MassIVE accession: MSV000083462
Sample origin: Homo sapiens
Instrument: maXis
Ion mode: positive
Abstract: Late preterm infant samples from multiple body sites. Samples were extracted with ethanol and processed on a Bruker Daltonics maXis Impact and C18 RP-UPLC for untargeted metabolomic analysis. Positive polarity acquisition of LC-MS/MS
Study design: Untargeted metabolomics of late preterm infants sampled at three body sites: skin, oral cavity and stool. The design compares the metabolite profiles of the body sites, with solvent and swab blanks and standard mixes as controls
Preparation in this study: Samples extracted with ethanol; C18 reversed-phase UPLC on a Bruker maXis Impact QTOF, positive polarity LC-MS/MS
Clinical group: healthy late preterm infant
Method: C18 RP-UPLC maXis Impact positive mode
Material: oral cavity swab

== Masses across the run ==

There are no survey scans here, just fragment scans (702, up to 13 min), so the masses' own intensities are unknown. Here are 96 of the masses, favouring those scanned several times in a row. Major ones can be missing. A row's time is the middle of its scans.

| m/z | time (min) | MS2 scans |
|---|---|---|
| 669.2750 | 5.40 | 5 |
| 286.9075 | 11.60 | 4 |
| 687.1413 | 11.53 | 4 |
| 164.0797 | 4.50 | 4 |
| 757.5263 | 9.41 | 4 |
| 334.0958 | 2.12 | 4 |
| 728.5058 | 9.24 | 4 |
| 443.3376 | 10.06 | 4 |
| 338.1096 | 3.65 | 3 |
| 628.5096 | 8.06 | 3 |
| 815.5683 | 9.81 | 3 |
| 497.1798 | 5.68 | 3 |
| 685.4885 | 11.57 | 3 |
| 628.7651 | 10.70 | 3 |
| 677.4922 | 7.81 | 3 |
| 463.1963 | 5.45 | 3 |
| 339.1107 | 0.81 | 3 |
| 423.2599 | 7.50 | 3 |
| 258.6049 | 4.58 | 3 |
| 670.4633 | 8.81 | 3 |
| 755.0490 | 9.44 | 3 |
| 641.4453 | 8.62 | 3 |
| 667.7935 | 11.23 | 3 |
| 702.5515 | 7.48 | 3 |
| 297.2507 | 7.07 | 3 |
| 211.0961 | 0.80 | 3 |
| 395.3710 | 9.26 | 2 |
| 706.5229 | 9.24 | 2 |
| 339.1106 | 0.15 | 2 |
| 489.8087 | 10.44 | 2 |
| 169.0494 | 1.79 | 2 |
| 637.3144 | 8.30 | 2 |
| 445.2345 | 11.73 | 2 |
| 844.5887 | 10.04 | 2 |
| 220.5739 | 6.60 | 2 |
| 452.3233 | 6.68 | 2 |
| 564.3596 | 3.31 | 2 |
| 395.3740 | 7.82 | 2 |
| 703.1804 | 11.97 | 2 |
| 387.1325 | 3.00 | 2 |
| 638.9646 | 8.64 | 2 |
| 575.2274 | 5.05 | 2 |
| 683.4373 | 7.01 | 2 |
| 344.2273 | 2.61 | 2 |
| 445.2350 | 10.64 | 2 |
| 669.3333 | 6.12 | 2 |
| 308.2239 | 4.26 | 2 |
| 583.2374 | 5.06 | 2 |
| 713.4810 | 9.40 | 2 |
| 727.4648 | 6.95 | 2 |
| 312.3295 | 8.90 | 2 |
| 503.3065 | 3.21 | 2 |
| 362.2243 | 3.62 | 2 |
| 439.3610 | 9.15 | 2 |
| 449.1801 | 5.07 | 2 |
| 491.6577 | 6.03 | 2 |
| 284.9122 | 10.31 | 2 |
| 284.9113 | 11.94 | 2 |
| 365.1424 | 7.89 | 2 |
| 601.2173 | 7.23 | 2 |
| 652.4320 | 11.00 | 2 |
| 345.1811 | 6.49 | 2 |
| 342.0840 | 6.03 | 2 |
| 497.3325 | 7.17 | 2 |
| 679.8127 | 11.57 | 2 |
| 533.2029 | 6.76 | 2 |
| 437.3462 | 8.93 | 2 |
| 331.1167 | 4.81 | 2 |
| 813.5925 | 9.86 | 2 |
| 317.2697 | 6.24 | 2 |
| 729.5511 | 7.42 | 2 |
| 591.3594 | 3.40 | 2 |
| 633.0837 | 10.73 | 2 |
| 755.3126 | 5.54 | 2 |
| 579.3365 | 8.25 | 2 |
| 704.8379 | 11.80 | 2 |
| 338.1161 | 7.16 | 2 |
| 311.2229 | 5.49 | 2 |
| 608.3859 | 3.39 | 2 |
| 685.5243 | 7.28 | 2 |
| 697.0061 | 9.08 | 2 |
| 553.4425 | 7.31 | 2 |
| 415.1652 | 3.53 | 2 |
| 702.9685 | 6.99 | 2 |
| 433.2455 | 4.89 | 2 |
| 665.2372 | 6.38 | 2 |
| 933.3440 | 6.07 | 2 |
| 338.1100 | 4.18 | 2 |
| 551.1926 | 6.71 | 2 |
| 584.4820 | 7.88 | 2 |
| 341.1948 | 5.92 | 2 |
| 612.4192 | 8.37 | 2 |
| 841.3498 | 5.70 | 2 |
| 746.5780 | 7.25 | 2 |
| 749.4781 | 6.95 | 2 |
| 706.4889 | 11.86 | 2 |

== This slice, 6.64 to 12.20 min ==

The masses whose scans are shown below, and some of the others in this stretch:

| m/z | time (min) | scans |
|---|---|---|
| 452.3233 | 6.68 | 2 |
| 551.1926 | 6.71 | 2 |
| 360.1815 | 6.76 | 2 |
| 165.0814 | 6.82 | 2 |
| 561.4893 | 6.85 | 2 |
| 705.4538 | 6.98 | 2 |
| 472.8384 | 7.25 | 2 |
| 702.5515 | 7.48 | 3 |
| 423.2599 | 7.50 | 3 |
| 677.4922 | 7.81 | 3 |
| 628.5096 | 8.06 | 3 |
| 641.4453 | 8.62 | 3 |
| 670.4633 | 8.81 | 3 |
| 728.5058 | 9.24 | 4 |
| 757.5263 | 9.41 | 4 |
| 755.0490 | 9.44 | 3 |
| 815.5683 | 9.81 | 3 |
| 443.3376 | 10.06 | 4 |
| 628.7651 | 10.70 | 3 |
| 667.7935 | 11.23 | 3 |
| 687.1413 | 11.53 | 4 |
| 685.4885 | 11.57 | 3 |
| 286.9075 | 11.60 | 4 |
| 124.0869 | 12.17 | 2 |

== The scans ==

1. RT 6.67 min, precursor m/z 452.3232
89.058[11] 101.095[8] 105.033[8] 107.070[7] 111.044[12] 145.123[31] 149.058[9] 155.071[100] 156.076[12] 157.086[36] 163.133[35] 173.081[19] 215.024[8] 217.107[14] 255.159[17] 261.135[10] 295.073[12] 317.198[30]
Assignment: Tentatively Bis[2-(2-butoxyethoxy)ethyl] hexandioate, CCCCOCCOCCOC(=O)CCCCC(=O)OCCOCCOCCCC (C22H42O8, [M+NH4]+).
Ranked candidates for C22H42O8 [M+NH4]+:
- Bis[2-(2-butoxyethoxy)ethyl] hexandioate, CCCCOCCOCCOC(=O)CCCCC(=O)OCCOCCOCCCC 67%
- bis[2-[2-(2-methylpropoxy)ethoxy]ethyl] hexanedioate, CC(C)COCCOCCOC(=O)CCCCC(=O)OCCOCCOCC(C)C 5%
- not listed 28%
Peak assignments:
- 217.107 = C10H17O5+
- 173.081 = C8H13O4+
- 163.133 = C8H19O3+
- 157.086 = C8H13O3+
- 155.071 = C8H11O3+
- 145.123 = C8H17O2+
- 111.044 = C6H7O2+
- 107.070 = C4H11O3+
- 105.033 = C7H5O+

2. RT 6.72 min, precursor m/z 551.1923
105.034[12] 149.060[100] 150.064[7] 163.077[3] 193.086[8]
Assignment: The ion is C30H31O10+. Class: Benzene and substituted derivatives.
Peak assignments:
- 193.086 = C11H13O3+
- 149.060 = C9H9O2+
- 105.034 = C7H5O+

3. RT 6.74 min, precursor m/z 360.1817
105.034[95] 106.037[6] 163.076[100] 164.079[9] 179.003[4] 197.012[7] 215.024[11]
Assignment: Tentatively Di(propylene glycol) dibenzoate, CC(COCC(C)OC(=O)c1ccccc1)OC(=O)c1ccccc1 (C20H22O5, [M+NH4]+). Class: Benzene and substituted derivatives.
Ranked candidates for C20H22O5 [M+NH4]+:
- Di(propylene glycol) dibenzoate, CC(COCC(C)OC(=O)c1ccccc1)OC(=O)c1ccccc1 62%
- 2-(2-benzoyloxypropoxy)propyl benzoate, CC(COC(=O)c1ccccc1)OCC(C)OC(=O)c1ccccc1 14%
- 2-(1-benzoyloxypropan-2-yloxy)propyl benzoate, CC(COC(=O)c1ccccc1)OC(C)COC(=O)c1ccccc1 6%
- 3-(3-benzoyloxypropoxy)propyl benzoate, O=C(OCCCOCCCOC(=O)c1ccccc1)c1ccccc1 4%
- not listed 14%
Peak assignments:
- 163.076 = C10H11O2+
- 105.034 = C7H5O+

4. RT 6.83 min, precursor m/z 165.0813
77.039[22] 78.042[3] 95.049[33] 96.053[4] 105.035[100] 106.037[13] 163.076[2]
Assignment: Formula: undetermined. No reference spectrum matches.

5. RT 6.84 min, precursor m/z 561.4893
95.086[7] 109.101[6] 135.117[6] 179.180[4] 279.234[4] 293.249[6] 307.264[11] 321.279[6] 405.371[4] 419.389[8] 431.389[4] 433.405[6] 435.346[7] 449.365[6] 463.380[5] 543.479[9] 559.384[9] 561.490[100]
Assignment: The ion is C36H65O4+. Class: Fatty Acyls.
Peak assignments:
- 561.490 = C36H65O4+ precursor
- 543.479 = C36H63O3+ (H2O lost)
- 463.380 = C29H51O4+ (C7H14 lost)
- 449.365 = C28H49O4+
- 435.346 = C27H47O4+
- 433.405 = C29H53O2+
- 431.389 = C29H51O2+
- 419.389 = C28H51O2+
- 405.371 = C27H49O2+
- 321.279 = C21H37O2+
- 307.264 = C20H35O2+
- 293.249 = C19H33O2+
- 179.180 = C13H23+
- 135.117 = C10H15+
- 109.101 = C8H13+
- 95.086 = C7H11+

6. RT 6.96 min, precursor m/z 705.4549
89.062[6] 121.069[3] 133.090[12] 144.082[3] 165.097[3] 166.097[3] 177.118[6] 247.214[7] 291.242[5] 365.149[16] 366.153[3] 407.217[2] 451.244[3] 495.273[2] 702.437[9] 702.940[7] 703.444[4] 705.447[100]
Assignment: By mass alone: 166.097 C8H12N3O+, 144.082 C10H10N+. Formula: undetermined. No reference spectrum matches.

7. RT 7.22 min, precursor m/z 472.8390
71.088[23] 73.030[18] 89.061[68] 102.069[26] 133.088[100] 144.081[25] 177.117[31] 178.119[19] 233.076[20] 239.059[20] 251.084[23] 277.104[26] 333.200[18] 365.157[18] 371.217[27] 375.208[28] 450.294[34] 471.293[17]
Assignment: By mass alone: 144.081 C10H10N+. Formula: undetermined. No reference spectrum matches.

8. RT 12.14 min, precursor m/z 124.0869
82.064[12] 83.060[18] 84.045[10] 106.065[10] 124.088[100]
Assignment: The ion is C6H10N3+.
Peak assignments:
- 124.088 = C6H10N3+ precursor
- 83.060 = C4H7N2+ (C2H3N lost)
- 82.064 = C5H8N+ (CH2N2 lost)

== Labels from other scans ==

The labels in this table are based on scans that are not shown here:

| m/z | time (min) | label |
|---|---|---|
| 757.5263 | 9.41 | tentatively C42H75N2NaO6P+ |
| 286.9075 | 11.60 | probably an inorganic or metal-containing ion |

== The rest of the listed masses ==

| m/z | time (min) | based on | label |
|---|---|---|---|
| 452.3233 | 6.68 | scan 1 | tentatively Bis[2-(2-butoxyethoxy)ethyl] hexandioate, C22H42O8 [M+NH4]+, usually a lab contaminant |
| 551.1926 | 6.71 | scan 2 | C30H31O10+ |
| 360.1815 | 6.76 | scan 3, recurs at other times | tentatively Di(propylene glycol) dibenzoate, C20H22O5 [M+NH4]+, usually a lab contaminant (perhaps background, or a peak's tail) |
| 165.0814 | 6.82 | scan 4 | no label |
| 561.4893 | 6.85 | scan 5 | C36H65O4+ |
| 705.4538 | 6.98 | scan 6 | no label |
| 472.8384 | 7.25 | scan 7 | no label |
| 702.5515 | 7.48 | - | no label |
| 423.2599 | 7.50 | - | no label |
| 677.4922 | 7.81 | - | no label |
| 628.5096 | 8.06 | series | probably a PEG-type polymer or detergent, one of a series with steps of C2H4O |
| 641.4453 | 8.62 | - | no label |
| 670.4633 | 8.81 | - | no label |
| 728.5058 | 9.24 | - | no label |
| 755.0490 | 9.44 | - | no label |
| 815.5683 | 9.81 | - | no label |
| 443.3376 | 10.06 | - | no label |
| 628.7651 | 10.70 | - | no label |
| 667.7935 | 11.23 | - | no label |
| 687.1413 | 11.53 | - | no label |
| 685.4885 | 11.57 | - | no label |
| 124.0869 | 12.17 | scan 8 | C6H10N3+ |